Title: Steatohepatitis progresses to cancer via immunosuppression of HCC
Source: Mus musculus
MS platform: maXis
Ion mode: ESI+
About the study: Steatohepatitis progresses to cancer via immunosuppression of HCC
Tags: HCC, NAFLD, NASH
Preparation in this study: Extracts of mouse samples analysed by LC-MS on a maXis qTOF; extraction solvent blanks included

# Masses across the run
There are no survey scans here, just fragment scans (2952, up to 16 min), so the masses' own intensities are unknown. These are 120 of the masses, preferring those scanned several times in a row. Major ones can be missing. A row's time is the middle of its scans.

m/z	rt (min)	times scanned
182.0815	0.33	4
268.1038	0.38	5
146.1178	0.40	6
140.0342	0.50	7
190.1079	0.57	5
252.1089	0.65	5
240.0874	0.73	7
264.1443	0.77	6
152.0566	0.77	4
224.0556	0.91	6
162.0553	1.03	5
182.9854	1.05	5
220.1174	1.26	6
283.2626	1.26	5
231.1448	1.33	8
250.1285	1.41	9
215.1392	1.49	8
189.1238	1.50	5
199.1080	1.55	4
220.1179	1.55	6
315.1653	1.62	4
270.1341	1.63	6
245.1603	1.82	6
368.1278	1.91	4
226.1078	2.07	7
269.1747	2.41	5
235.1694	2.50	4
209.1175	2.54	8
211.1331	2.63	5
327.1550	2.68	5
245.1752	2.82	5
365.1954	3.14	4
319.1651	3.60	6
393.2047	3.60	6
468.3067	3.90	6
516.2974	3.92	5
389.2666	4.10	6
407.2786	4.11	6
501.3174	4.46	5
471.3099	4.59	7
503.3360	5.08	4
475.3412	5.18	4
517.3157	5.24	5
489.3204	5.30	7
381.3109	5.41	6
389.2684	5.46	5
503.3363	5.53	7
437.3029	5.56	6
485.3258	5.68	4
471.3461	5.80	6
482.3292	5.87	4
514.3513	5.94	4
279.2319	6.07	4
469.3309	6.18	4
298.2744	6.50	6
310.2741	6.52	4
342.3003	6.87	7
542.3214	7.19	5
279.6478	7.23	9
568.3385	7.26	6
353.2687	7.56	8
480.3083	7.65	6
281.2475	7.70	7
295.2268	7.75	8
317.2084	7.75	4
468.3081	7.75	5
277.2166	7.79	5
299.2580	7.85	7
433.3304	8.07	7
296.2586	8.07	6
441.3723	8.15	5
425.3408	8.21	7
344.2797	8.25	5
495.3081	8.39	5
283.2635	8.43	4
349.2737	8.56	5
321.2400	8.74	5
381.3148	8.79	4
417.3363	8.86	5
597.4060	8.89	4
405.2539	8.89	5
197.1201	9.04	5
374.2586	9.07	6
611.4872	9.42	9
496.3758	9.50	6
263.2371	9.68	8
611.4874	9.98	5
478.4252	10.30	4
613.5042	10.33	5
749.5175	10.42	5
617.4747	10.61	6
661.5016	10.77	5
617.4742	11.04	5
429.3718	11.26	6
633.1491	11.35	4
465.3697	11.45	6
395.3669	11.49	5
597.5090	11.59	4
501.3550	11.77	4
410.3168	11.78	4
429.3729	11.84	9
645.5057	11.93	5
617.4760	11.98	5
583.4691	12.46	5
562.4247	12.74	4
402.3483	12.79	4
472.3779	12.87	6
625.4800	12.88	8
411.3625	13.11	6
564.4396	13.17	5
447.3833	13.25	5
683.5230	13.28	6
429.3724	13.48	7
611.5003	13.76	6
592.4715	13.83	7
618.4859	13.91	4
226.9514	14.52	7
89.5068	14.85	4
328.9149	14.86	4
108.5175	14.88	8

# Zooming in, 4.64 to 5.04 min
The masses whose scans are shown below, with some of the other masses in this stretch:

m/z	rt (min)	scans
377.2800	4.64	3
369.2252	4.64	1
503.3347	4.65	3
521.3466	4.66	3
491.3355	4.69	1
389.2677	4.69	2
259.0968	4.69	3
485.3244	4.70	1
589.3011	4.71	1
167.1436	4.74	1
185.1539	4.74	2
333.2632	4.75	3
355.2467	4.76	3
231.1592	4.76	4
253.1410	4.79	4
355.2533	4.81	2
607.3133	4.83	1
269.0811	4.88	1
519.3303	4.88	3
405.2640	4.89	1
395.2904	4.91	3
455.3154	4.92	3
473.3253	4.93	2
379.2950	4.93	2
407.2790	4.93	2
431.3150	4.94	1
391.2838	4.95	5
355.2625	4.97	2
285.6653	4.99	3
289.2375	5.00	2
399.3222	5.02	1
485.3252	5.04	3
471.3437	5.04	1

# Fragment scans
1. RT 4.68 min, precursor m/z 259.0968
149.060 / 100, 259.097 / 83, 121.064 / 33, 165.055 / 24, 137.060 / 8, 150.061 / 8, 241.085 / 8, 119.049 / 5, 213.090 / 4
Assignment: O-Desmethylangolensin, CC(C(=O)c1ccc(O)cc1O)c1ccc(O)cc1; C15H14O4, [M+H]+. No standard was run. Estimated probability 0.96. Class: Stilbenes.
Chance of each structure for C15H14O4 [M+H]+:
  O-Desmethylangolensin, CC(C(=O)c1ccc(O)cc1O)c1ccc(O)cc1, p=0.96
  other, p=0.04
Peak assignments:
  119.049 C8H7O+ (C7H8O3 lost)
  121.064 C8H9O+ (*C(C)c1ccc(O)cc1)
  137.060 C8H9O2+ (C7H6O2 lost)
  149.060 C9H9O2+ (*C(=O)C(C)c1ccc(O)cc1)
  165.055 C9H9O3+ (*C(C)C(=O)c1ccc(O)cc1O)
  213.090 C14H13O2+ (CH2O2 lost)
  241.085 C15H13O3+ (H2O lost)
  259.097 precursor

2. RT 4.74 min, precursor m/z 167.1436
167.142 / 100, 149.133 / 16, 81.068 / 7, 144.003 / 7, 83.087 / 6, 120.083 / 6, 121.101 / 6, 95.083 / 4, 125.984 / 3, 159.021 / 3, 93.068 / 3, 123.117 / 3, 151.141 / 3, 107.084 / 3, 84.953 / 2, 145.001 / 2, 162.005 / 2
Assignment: Composition C11H19O+; not identified further.

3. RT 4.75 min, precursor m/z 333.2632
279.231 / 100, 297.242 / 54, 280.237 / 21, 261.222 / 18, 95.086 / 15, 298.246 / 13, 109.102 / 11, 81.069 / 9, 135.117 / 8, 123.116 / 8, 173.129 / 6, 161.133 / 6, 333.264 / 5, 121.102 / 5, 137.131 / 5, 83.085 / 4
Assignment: Ion C18H37O5+, likely [M+H]+ of C18H36O5; structure open. Estimated probability 0.98.
Peak assignments:
  81.069 C6H9+
  83.085 C6H11+
  95.086 C7H11+
  109.102 C8H13+
  121.102 C9H13+
  123.116 C9H15+
  135.117 C10H15+
  261.222 C18H29O+
  279.231 C18H31O2+ (3 H2O lost)
  297.242 C18H33O3+ (2 H2O lost)
  333.264 precursor

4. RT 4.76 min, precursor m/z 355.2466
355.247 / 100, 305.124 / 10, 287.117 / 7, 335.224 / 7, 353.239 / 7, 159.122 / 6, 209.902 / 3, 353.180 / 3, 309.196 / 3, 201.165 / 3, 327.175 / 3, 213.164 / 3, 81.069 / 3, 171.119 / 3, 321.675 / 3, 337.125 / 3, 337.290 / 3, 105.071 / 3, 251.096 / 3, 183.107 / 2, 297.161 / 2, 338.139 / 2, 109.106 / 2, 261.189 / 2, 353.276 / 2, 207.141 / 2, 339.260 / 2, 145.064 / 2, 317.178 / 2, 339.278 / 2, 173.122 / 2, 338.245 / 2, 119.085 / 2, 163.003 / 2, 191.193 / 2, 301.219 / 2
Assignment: Tentative composition C18H36NaO5+. This ion alone may not settle the call.

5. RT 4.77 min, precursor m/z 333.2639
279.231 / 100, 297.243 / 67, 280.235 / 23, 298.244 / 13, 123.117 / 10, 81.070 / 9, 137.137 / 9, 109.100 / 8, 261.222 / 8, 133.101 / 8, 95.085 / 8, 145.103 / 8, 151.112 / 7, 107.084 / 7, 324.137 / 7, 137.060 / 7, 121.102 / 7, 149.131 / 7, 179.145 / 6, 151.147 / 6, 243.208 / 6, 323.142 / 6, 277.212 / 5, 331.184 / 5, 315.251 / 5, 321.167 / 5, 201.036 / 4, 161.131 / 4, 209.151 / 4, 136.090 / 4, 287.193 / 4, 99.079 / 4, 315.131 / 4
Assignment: Ion C18H37O5+, likely [M+H]+ of C18H36O5; structure open. Estimated probability 0.96.
Peak assignments:
  81.070 C6H9+
  95.085 C7H11+
  109.100 C8H13+
  121.102 C9H13+
  123.117 C9H15+
  133.101 C10H13+
  137.060 C8H9O2+
  151.112 C10H15O+
  261.222 C18H29O+
  279.231 C18H31O2+ (3 H2O lost)
  297.243 C18H33O3+ (2 H2O lost)

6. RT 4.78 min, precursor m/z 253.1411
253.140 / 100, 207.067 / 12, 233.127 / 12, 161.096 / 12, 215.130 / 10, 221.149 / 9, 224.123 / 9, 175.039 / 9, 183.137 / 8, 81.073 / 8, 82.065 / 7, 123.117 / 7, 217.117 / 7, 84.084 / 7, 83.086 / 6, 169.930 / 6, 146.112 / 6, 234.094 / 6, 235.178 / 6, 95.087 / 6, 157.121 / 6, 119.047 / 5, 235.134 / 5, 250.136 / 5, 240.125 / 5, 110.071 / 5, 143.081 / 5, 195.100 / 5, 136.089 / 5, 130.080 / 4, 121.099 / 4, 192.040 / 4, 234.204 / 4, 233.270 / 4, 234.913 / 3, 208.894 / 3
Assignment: Composition C12H22NaO4+; not identified further. This ion alone may not settle the call.

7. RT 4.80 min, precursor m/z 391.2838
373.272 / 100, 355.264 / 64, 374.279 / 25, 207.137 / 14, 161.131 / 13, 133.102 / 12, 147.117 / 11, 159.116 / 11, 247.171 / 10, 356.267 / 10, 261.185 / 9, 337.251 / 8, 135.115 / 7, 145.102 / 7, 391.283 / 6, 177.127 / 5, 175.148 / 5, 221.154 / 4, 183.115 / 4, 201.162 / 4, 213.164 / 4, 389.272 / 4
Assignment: Composition C24H39O4+; not identified further. Estimated probability 1.00. Class: Steroids and steroid derivatives.
Peak assignments:
  133.102 C10H13+
  145.102 C11H13+
  147.117 C11H15+
  159.116 C12H15+
  175.148 C13H19+
  177.127 C12H17O+
  207.137 C13H19O2+ (C11H20O2 lost)
  213.164 C16H21+ (C8H18O4 lost)
  221.154 C14H21O2+ (C10H18O2 lost)
  261.185 C17H25O2+ (C7H14O2 lost)
  337.251 C24H33O+ (3 H2O lost)
  355.264 C24H35O2+ (2 H2O lost)
  373.272 C24H37O3+ (H2O lost)
  391.283 precursor

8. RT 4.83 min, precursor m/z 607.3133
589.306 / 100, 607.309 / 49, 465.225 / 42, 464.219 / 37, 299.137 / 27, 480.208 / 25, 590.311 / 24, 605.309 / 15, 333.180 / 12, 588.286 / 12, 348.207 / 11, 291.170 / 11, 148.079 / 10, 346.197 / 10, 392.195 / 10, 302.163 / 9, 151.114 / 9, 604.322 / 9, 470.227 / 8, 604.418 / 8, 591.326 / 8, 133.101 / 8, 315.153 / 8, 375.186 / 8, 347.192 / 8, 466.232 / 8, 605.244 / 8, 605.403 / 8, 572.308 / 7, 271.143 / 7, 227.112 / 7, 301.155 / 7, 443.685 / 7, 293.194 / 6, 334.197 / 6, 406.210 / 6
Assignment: Tentative composition C33H43N4O7+. A better scan would help confirm this.

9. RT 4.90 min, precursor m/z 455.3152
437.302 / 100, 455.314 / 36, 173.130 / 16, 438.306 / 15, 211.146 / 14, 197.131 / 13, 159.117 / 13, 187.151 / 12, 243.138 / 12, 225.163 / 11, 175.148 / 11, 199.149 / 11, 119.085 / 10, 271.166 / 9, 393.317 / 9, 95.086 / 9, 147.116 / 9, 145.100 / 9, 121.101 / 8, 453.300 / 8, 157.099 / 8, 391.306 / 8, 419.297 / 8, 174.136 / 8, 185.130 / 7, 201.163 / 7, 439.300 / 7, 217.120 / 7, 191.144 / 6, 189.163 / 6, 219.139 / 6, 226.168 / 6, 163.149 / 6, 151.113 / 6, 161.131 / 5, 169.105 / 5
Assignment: Composition C29H43O4+; not identified further.

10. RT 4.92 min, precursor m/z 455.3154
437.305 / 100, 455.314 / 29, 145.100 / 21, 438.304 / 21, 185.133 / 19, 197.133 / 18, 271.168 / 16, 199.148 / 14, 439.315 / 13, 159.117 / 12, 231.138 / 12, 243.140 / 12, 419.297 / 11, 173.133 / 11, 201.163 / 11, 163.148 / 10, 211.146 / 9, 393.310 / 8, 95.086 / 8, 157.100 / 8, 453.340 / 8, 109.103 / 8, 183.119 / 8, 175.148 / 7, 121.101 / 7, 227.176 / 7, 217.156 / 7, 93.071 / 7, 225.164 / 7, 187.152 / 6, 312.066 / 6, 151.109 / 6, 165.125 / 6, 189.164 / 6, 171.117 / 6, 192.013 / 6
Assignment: Composition C29H43O4+; not identified further. Estimated probability 0.96.
Peak assignments:
  93.071 C7H9+
  95.086 C7H11+
  121.101 C9H13+
  145.100 C11H13+
  159.117 C12H15+
  163.148 C12H19+
  171.117 C13H15+
  173.133 C13H17+
  175.148 C13H19+
  185.133 C14H17+
  189.164 C14H21+
  199.148 C15H19+
  225.164 C17H21+
  231.138 C15H19O2+
  271.168 C18H23O2+ (C11H20O2 lost)
  437.305 C29H41O3+ (H2O lost)
  455.314 precursor

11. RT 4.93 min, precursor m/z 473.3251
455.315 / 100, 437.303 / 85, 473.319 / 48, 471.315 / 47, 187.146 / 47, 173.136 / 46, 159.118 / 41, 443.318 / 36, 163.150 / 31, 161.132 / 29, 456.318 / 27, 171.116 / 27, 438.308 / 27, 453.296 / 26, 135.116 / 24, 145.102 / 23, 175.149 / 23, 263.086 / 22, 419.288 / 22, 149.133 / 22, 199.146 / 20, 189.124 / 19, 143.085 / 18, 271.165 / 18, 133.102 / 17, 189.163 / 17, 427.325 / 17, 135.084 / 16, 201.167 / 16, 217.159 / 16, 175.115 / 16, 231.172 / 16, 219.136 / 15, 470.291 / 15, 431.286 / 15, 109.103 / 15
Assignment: Tentative composition C29H45O5+.

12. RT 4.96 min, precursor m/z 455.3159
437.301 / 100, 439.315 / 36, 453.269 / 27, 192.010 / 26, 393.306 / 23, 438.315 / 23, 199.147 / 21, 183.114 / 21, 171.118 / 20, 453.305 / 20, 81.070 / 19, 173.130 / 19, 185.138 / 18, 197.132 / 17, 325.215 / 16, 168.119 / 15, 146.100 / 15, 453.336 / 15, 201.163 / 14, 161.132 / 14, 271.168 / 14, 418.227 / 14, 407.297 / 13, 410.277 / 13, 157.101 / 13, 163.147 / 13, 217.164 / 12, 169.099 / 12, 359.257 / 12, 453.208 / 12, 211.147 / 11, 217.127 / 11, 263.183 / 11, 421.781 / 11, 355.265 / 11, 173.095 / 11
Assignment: Tentative composition C29H43O4+.

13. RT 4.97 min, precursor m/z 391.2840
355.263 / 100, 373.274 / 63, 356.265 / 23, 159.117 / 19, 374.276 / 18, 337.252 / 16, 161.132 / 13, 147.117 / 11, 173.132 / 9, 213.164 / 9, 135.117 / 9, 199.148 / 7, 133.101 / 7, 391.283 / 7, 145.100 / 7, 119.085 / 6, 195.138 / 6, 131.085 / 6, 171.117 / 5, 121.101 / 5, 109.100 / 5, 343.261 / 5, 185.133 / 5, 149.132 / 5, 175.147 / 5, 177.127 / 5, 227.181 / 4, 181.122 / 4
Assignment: Likely cholic acid, CC(CCC(=O)O)C1CCC2C3C(O)CC4CC(O)CCC4(C)C3CC(O)C12C or a close isomer (C24H40O5, [M+H-H2O]+). Estimated probability 0.76. Class: Steroids and steroid derivatives.
Chance of each structure:
  cholic acid, CC(CCC(=O)O)C1CCC2C3C(O)CC4CC(O)CCC4(C)C3CC(O)C12C as [M+H-H2O]+, p=0.36
  CC(CCC(=O)O)C1CCC2C3CCC4CC(O)CCC4(C)C34OC4CC12C as [M+H]+, p=0.04
  3beta-Hydroxy-11-oxo-5beta-cholan-24-oic Acid, CC(CCC(=O)O)C1CCC2C3CCC4CC(O)CCC4(C)C3C(=O)CC12C as [M+H]+, p=0.04
  CC(CCC(=O)O)C1CCC2C3C(O)CC4CC(O)CCC4(C)C3C(O)CC12C as [M+H-H2O]+, p=0.04
  3alpha,12alpha,15alpha-Trihydroxy-5beta-cholan-24-oic Acid, CC(CCC(=O)O)C1CC(O)C2C3CCC4CC(O)CCC4(C)C3CC(O)C12C as [M+H-H2O]+, p=0.04
  other, p=0.48
Peak assignments:
  109.100 C8H13+
  119.085 C9H11+
  121.101 C9H13+
  131.085 C10H11+
  133.101 C10H13+
  135.117 C10H15+
  145.100 C11H13+
  147.117 C11H15+
  149.132 C11H17+
  159.117 C12H15+
  161.132 C12H17+
  171.117 C13H15+
  173.132 C13H17+
  177.127 C12H17O+
  181.122 C11H17O2+
  185.133 C14H17+
  195.138 C12H19O2+ (C12H20O2 lost)
  199.148 C15H19+ (C9H20O4 lost)
  213.164 C16H21+ (C8H18O4 lost)
  337.252 C24H33O+ (3 H2O lost)
  355.263 C24H35O2+ (2 H2O lost)
  373.274 C24H37O3+ (H2O lost)
  391.283 precursor

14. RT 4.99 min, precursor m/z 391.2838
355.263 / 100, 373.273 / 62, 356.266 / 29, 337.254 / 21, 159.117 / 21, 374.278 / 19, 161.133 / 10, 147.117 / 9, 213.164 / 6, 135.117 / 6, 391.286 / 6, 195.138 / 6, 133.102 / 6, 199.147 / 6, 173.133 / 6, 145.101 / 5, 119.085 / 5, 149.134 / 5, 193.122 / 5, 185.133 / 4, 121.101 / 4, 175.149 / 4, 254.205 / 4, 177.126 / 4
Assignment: Likely cholic acid, CC(CCC(=O)O)C1CCC2C3C(O)CC4CC(O)CCC4(C)C3CC(O)C12C or a close isomer (C24H40O5, [M+H-H2O]+). Estimated probability 0.76.
Chance of each structure:
  cholic acid, CC(CCC(=O)O)C1CCC2C3C(O)CC4CC(O)CCC4(C)C3CC(O)C12C as [M+H-H2O]+, p=0.36
  CC(CCC(=O)O)C1CCC2C3CCC4CC(O)CCC4(C)C34OC4CC12C as [M+H]+, p=0.04
  3beta-Hydroxy-11-oxo-5beta-cholan-24-oic Acid, CC(CCC(=O)O)C1CCC2C3CCC4CC(O)CCC4(C)C3C(=O)CC12C as [M+H]+, p=0.04
  CC(CCC(=O)O)C1CCC2C3C(O)CC4CC(O)CCC4(C)C3C(O)CC12C as [M+H-H2O]+, p=0.04
  3alpha,12alpha,15alpha-Trihydroxy-5beta-cholan-24-oic Acid, CC(CCC(=O)O)C1CC(O)C2C3CCC4CC(O)CCC4(C)C3CC(O)C12C as [M+H-H2O]+, p=0.04
  other, p=0.48
Peak assignments:
  119.085 C9H11+
  121.101 C9H13+
  135.117 C10H15+
  145.101 C11H13+
  147.117 C11H15+
  159.117 C12H15+
  175.149 C13H19+
  185.133 C14H17+
  193.122 C12H17O2+ (C12H22O2 lost)
  195.138 C12H19O2+ (C12H20O2 lost)
  199.147 C15H19+ (C9H20O4 lost)
  213.164 C16H21+ (C8H18O4 lost)
  337.254 C24H33O+ (3 H2O lost)
  355.263 C24H35O2+ (2 H2O lost)
  373.273 C24H37O3+ (H2O lost)
  391.286 precursor

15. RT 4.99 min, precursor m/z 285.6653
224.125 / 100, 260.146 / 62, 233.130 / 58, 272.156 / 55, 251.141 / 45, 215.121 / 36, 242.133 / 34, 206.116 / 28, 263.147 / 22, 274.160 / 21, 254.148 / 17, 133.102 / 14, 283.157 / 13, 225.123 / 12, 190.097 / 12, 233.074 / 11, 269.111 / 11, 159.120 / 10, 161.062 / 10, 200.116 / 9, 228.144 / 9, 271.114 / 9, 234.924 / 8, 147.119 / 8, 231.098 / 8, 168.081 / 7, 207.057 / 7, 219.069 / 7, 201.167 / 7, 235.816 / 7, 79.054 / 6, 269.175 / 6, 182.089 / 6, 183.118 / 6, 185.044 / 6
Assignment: Fragments with one fitting formula: 79.054 C6H7+. No confident formula. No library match.

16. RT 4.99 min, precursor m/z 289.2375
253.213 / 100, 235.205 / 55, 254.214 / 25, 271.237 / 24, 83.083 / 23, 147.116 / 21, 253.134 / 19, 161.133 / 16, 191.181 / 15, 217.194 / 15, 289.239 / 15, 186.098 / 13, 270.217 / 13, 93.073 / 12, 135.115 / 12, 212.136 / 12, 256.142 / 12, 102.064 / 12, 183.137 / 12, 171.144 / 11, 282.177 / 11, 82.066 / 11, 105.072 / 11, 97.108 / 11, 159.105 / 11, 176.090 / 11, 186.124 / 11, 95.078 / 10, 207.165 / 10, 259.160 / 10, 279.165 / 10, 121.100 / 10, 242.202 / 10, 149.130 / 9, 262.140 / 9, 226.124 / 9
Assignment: Tentative composition C16H33O4+. Much of the strong signal is not assigned to this ion.

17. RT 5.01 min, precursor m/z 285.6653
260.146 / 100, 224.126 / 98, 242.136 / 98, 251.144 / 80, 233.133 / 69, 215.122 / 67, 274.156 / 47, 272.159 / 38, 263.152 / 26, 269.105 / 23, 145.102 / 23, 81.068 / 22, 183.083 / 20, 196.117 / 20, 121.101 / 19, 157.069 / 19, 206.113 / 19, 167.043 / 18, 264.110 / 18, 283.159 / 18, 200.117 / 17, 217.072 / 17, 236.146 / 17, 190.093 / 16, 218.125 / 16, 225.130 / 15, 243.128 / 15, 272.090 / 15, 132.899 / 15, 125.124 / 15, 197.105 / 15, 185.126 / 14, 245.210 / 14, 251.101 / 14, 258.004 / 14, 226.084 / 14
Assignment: No confident formula. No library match.

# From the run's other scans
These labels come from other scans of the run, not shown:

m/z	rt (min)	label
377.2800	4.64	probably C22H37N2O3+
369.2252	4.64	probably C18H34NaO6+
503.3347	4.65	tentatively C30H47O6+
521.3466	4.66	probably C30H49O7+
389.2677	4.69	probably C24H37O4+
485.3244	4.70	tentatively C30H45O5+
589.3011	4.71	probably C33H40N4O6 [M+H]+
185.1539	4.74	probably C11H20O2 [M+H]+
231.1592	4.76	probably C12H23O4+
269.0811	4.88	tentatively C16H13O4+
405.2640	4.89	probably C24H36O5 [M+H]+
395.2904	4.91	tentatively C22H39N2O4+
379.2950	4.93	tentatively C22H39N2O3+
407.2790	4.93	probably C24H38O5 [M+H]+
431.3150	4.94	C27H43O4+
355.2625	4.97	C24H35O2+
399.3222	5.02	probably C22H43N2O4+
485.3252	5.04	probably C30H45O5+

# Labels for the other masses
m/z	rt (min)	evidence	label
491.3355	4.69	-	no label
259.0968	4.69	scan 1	O-Desmethylangolensin, C15H14O4 [M+H]+
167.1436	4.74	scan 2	probably C11H19O+
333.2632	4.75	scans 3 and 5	probably C18H36O5 [M+H]+
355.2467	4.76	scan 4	tentatively C18H36NaO5+
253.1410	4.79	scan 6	probably C12H22NaO4+
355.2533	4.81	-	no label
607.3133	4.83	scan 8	tentatively C33H43N4O7+
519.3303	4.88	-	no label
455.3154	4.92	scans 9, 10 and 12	probably C29H43O4+
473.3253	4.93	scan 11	tentatively C29H45O5+
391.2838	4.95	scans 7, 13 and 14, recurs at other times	likely cholic acid or an isomer, C24H40O5 [M+H-H2O]+ (perhaps background, or a peak's tail)
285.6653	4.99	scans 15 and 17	no label
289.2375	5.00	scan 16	tentatively C16H33O4+ (the spectrum may be mixed)
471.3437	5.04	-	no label